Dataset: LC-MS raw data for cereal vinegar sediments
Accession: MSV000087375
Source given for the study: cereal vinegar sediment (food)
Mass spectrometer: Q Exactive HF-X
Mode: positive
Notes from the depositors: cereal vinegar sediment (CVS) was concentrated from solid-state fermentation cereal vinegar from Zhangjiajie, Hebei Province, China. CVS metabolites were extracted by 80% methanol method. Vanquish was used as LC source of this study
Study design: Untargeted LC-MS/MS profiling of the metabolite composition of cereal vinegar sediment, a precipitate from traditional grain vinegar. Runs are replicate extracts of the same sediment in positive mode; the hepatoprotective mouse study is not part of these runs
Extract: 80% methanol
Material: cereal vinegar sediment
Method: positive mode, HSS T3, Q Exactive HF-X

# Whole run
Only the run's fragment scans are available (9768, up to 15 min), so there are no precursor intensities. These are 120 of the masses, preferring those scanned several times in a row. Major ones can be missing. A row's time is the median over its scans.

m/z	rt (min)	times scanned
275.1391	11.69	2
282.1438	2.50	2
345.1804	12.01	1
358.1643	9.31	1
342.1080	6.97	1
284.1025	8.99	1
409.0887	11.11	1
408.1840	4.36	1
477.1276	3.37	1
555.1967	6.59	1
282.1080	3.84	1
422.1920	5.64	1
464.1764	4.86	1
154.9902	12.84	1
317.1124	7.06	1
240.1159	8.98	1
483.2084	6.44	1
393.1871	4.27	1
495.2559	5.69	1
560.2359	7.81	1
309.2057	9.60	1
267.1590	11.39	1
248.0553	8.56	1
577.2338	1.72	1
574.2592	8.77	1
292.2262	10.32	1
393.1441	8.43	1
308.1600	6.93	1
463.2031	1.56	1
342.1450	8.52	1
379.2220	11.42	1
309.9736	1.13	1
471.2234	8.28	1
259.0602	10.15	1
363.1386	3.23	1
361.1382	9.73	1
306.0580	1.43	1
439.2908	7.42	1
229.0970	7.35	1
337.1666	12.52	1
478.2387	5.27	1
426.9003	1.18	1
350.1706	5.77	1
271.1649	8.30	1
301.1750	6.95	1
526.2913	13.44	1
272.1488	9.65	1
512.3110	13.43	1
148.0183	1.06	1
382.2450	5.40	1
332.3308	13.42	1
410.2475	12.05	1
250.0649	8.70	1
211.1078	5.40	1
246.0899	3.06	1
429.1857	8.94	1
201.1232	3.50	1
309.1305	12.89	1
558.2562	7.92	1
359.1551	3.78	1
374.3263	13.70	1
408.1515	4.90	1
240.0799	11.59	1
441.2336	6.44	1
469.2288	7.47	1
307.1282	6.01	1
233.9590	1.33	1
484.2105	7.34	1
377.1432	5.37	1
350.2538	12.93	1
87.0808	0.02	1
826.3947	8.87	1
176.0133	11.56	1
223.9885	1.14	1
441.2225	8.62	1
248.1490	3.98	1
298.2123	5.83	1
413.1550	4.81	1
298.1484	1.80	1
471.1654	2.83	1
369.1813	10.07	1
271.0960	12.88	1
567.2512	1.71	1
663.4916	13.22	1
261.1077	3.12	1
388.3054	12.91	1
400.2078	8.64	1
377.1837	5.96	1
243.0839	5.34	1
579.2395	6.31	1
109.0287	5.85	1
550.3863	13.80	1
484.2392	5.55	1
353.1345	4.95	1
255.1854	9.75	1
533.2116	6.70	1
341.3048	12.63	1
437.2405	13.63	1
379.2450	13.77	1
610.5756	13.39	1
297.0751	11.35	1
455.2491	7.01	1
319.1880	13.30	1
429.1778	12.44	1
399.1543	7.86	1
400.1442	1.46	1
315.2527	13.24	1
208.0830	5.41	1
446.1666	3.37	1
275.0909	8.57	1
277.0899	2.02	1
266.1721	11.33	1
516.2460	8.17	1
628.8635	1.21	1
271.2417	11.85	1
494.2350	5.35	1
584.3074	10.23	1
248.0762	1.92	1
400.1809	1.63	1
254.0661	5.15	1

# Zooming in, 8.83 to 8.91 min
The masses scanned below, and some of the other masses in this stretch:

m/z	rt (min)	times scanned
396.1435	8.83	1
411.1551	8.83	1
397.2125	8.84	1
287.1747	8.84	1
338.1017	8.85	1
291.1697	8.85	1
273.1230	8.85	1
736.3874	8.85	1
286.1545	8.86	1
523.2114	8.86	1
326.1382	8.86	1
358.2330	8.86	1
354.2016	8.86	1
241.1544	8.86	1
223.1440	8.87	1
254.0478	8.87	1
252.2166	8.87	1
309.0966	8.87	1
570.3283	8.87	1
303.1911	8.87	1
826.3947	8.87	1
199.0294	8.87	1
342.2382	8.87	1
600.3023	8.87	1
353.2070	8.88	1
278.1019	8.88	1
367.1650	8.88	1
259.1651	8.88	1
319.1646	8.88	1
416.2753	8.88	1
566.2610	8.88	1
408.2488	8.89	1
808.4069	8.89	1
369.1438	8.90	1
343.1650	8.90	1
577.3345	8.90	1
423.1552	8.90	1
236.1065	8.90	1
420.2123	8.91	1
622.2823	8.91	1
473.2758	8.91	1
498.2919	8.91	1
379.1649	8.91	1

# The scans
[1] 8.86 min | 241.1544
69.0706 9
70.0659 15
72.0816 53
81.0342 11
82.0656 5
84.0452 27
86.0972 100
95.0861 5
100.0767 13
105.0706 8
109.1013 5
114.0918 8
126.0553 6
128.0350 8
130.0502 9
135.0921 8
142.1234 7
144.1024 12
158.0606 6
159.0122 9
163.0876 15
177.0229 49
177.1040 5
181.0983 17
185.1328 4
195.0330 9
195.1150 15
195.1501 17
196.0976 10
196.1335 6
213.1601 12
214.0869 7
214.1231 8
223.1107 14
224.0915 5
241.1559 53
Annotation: Likely formula C12H20N2O3 ([M+H]+, ion C12H21N2O3+). Estimated probability 0.83. Class: Carboxylic acids and derivatives.
Peak formulas, by exact mass:
241.1559: C12H21N2O3+ (precursor)
213.1601: C11H21N2O2+ (loss of CO)
196.1335: C11H18NO2+ (loss of CH3NO)
196.0976: C10H14NO3+ (loss of C2H7N)
195.1501: C11H19N2O+ (loss of CH2O2)
181.0983: C9H13N2O2+ (loss of C3H8O)
163.0876: C9H11N2O+
144.1024: C7H14NO2+ (loss of C5H7NO)
142.1234: C8H16NO+ (loss of C4H5NO2)
135.0921: C8H11N2+
130.0502: C5H8NO3+
128.0350: C5H6NO3+
126.0553: C6H8NO2+
114.0918: C6H12NO+
109.1013: C8H13+
105.0706: C8H9+
100.0767: C5H10NO+
95.0861: C7H11+
86.0972: C5H12N+
84.0452: C4H6NO+
82.0656: C5H8N+
81.0342: C5H5O+
72.0816: C4H10N+
70.0659: C4H8N+
69.0706: C5H9+

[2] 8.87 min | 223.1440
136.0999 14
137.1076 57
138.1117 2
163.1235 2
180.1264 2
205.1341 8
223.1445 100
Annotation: Ion formula C12H19N2O2+; adduct and structure open. Estimated probability 1.00.
Peak formulas, by exact mass:
223.1445: C12H19N2O2+ (precursor)
205.1341: C12H17N2O+ (loss of H2O)
137.1076: C8H13N2+ (loss of C4H6O2)
136.0999: C8H12N2+•

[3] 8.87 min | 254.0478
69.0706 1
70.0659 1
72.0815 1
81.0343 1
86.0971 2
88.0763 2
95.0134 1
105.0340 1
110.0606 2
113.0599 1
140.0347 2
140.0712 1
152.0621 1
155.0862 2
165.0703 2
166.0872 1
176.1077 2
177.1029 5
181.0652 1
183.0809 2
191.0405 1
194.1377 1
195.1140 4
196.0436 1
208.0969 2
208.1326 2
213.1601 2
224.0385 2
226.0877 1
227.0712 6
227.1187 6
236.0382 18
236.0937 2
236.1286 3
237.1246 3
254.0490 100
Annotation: Losses from the precursor: H2O to 236.0382. Small ions: 166.0872 C9H12NO2+, 140.0712 C7H10NO2+, 140.0347 C6H6NO3+, 113.0599 C6H9O2+, 110.0606 C6H8NO+, 95.0134 C5H3O2+, 81.0343 C5H5O+, 70.0659 C4H8N+, 69.0706 C5H9+. Formula: undetermined. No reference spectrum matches.

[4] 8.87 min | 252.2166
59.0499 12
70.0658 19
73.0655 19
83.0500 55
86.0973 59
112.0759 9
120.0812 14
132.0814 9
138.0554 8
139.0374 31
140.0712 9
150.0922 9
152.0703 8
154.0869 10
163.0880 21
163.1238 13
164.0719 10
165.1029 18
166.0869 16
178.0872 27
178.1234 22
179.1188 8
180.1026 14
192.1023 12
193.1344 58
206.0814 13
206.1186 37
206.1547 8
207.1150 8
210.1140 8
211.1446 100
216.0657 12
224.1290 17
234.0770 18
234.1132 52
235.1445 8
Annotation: Formula: undetermined. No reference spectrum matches.

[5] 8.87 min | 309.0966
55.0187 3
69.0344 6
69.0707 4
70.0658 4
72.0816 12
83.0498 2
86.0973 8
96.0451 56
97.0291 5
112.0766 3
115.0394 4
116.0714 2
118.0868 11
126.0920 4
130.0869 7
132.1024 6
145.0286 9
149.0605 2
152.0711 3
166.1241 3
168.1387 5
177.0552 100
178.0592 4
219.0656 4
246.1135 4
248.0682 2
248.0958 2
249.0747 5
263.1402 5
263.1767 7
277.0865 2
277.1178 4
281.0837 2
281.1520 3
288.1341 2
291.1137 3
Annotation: Ion formula C15H17O7+; adduct and structure open. This scan alone may not settle the call. Estimated probability 0.94.
Peak formulas, by exact mass:
219.0656: C12H11O4+ (loss of C3H6O3)
177.0552: C10H9O3+
145.0286: C9H5O2+
115.0394: C5H7O3+
97.0291: C5H5O2+
69.0707: C5H9+
69.0344: C4H5O+

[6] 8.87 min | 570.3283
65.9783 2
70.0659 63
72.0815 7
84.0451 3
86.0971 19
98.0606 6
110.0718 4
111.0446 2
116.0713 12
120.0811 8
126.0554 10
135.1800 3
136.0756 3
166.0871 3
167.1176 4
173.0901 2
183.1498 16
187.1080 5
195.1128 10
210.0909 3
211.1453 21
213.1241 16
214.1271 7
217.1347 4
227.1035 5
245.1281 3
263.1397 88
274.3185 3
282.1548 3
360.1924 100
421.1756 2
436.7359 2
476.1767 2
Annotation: Likely formula C30H43N5O6 ([M+H]+, ion C30H44N5O6+). Estimated probability 1.00. Class: Polypeptides.
Peak formulas, by exact mass:
360.1924: C19H26N3O4+
263.1397: C14H19N2O3+
227.1035: C10H15N2O4+
217.1347: C13H17N2O+
213.1241: C10H17N2O3+
211.1453: C11H19N2O2+
195.1128: C10H15N2O2+
187.1080: C8H15N2O3+
183.1498: C10H19N2O+
126.0554: C6H8NO2+
120.0811: C8H10N+
116.0713: C5H10NO2+
110.0718: C5H8N3+
98.0606: C5H8NO+
86.0971: C5H12N+
72.0815: C4H10N+
70.0659: C4H8N+

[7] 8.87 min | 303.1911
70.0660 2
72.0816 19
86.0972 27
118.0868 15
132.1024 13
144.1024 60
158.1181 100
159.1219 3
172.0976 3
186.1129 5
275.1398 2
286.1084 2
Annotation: Likely formula C14H26N2O5 ([M+H]+, ion C14H27N2O5+). Estimated probability 0.98.
Peak formulas, by exact mass:
186.1129: C9H16NO3+
158.1181: C8H16NO2+
144.1024: C7H14NO2+
132.1024: C6H14NO2+
118.0868: C5H12NO2+
86.0972: C5H12N+
72.0816: C4H10N+

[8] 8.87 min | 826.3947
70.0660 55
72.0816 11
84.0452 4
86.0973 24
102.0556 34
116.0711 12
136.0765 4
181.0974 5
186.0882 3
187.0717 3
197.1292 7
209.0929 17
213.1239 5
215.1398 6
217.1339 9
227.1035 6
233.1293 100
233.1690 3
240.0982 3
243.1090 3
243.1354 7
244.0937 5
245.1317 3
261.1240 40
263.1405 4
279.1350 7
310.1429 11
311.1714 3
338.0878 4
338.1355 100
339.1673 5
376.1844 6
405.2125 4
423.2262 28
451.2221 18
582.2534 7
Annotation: Small ions: 116.0711 C5H10NO2+, 102.0556 C4H8NO2+, 86.0973 C5H12N+. Formula: undetermined. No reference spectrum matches.

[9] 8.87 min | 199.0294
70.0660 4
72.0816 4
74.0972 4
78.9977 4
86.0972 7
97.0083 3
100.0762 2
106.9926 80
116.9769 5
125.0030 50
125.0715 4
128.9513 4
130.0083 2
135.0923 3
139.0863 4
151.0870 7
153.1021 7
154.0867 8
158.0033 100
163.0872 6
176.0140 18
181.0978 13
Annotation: Formula: undetermined. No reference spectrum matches.

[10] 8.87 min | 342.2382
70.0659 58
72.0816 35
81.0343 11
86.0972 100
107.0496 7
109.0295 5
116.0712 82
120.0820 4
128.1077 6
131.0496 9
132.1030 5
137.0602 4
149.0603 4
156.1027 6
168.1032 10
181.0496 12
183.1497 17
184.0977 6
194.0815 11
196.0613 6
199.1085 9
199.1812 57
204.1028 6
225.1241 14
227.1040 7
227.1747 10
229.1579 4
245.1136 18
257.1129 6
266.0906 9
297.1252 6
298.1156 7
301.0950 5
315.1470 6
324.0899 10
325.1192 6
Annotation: Likely formula C17H31N3O4 ([M+H]+, ion C17H32N3O4+). Estimated probability 0.99.
Ranked candidates for C17H31N3O4 [M+H]+:
Ile-Ile-Pro, CCC(C)C(N)C(=O)NC(C(=O)N1CCCC1C(=O)O)C(C)CC, p=8%
Ile-Leu-Pro, CCC(C)C(N)C(=O)NC(CC(C)C)C(=O)N1CCCC1C(=O)O, p=4%
Leu-Ile-Pro, CCC(C)C(NC(=O)C(N)CC(C)C)C(=O)N1CCCC1C(=O)O, p=4%
something else, p=84%
Peak formulas, by exact mass:
227.1040: C10H15N2O4+
225.1241: C11H17N2O3+
199.1812: C11H23N2O+
199.1085: C9H15N2O3+
184.0977: C9H14NO3+
183.1497: C10H19N2O+
181.0496: C9H9O4+
168.1032: C9H14NO2+
156.1027: C8H14NO2+
149.0603: C9H9O2+
137.0602: C8H9O2+
132.1030: C6H14NO2+
131.0496: C9H7O+
128.1077: C7H14NO+
120.0820: C8H10N+
116.0712: C5H10NO2+
109.0295: C6H5O2+
107.0496: C7H7O+
86.0972: C5H12N+
81.0343: C5H5O+
72.0816: C4H10N+
70.0659: C4H8N+

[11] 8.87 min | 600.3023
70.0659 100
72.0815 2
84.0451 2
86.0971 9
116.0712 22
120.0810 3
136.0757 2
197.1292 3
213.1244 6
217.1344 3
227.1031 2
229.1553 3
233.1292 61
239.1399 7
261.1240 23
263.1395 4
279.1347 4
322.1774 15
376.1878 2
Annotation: Ion formula C30H42N5O8+; adduct and structure open. Estimated probability 0.98. Class: Polypeptides.
Peak formulas, by exact mass:
322.1774: C16H24N3O4+
279.1347: C14H19N2O4+
263.1395: C14H19N2O3+
261.1240: C14H17N2O3+
239.1399: C12H19N2O3+
233.1292: C13H17N2O2+
213.1244: C10H17N2O3+
116.0712: C5H10NO2+
86.0971: C5H12N+
70.0659: C4H8N+

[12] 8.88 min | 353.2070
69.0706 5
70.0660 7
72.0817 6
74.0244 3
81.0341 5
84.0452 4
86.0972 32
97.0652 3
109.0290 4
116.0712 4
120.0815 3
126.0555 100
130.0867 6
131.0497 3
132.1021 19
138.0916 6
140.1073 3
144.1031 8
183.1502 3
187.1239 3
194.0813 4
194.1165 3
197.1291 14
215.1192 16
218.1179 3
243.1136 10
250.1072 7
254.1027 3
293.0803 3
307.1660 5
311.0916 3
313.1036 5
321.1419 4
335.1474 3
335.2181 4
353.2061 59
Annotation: Small ions: 138.0916 C8H12NO+, 132.1021 C6H14NO2+, 130.0867 C6H12NO2+, 126.0555 C6H8NO2+, 86.0972 C5H12N+, 81.0341 C5H5O+, 69.0706 C5H9+. Formula candidates: C18H29N2O5+, score 0.36. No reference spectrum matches.

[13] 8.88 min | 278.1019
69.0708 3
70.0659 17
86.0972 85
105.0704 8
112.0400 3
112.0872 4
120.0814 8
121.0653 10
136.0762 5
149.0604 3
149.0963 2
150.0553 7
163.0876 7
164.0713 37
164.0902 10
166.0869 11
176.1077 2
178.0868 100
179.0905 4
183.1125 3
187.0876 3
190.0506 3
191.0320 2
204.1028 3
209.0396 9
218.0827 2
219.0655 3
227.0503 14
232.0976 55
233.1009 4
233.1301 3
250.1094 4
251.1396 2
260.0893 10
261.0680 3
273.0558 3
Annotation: Likely formula C14H15NO5 ([M+H]+, ion C14H16NO5+). Estimated probability 0.85.
Peak formulas, by exact mass:
232.0976: C13H14NO3+ (loss of CH2O2)
178.0868: C10H12NO2+
166.0869: C9H12NO2+
164.0713: C9H10NO2+
150.0553: C8H8NO2+
136.0762: C8H10NO+
121.0653: C8H9O+
120.0814: C8H10N+
105.0704: C8H9+
70.0659: C4H8N+

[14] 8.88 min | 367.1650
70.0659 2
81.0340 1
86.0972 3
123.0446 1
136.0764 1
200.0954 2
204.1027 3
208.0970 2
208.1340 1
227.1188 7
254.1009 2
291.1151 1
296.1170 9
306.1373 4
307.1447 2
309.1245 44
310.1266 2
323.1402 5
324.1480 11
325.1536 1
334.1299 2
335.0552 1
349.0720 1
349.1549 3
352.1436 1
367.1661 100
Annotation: Ion formula C21H23N2O4+; adduct and structure open. Estimated probability 1.00.
Peak formulas, by exact mass:
367.1661: C21H23N2O4+ (precursor)
324.1480: C19H20N2O3+•
323.1402: C19H19N2O3+ (loss of C2H4O)
309.1245: C18H17N2O3+ (loss of C3H6O)
307.1447: C19H19N2O2+ (loss of C2H4O2)
296.1170: C17H16N2O3+•
227.1188: C14H15N2O+
204.1027: C12H14NO2+
86.0972: C5H12N+
70.0659: C4H8N+

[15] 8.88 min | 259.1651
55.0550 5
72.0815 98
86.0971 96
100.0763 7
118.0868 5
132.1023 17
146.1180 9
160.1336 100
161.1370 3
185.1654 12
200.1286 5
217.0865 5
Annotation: Likely formula C12H22N2O4 ([M+H]+, ion C12H23N2O4+). Estimated probability 0.99. Class: Carboxylic acids and derivatives.
Peak formulas, by exact mass:
200.1286: C10H18NO3+ (loss of C2H5NO)
185.1654: C10H21N2O+ (loss of C2H2O3)
160.1336: C8H18NO2+ (loss of C4H5NO2)
146.1180: C7H16NO2+
132.1023: C6H14NO2+
118.0868: C5H12NO2+
100.0763: C5H10NO+
86.0971: C5H12N+
72.0815: C4H10N+
55.0550: C4H7+

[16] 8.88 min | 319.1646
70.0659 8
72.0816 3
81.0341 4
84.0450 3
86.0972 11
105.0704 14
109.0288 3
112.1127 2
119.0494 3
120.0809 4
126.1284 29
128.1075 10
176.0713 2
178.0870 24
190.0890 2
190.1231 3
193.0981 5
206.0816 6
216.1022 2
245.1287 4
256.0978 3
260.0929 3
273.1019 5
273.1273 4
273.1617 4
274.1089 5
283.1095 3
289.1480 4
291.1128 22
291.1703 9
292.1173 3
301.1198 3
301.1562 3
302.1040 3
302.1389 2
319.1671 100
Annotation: Losses from the precursor: CO to 291.1703, C2H7N to 274.1089, CH2O2 to 273.1617, C3H9N to 260.0929. Small ions: 128.1075 C7H14NO+, 126.1284 C8H16N+, 120.0809 C8H10N+, 112.1127 C7H14N+, 109.0288 C6H5O2+, 105.0704 C8H9+, 86.0972 C5H12N+, 84.0450 C4H6NO+, 81.0341 C5H5O+, 72.0816 C4H10N+, 70.0659 C4H8N+. Formula: undetermined. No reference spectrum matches.

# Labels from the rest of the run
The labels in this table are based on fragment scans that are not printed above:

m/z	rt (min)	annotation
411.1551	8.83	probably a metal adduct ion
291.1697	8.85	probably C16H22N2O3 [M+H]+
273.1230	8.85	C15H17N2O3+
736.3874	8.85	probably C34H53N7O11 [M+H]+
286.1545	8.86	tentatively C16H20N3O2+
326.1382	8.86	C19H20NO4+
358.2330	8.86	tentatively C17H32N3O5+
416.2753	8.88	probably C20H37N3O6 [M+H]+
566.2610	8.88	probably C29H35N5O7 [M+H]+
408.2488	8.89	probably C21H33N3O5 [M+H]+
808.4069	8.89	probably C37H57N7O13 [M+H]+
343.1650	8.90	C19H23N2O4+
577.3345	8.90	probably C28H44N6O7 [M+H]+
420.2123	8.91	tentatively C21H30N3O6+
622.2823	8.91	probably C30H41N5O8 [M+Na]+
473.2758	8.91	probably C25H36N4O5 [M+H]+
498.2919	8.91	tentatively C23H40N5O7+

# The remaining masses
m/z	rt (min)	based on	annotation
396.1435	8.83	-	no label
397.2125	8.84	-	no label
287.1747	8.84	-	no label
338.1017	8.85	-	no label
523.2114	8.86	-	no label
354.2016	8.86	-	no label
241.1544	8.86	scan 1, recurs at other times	probably C12H20N2O3 [M+H]+ (perhaps background, or a peak's tail)
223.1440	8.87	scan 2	C12H19N2O2+
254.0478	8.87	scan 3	no label
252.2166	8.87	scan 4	no label
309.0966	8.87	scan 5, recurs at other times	probably C15H17O7+ (perhaps background, or a peak's tail)
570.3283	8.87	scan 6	probably C30H43N5O6 [M+H]+
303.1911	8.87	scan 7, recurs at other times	probably C14H26N2O5 [M+H]+ (perhaps background, or a peak's tail)
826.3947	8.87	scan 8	no label
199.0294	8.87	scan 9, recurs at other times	no label (perhaps background, or a peak's tail)
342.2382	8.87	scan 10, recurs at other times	probably C17H31N3O4 [M+H]+ (perhaps background, or a peak's tail)
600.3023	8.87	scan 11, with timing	probably [M+H]+ of the molecule that gives 622.2823 (C30H41N5O8)
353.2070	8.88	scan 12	no label
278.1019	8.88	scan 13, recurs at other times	probably C14H15NO5 [M+H]+ (perhaps background, or a peak's tail)
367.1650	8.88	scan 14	C21H23N2O4+
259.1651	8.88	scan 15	probably C12H22N2O4 [M+H]+
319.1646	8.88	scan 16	no label
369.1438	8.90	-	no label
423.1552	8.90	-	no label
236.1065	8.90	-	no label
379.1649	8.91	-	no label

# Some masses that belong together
- At 8.91 min, 2 masses probably come from one molecule, C30H41N5O8: 622.2823 [M+Na]+ and 600.3023 [M+H]+.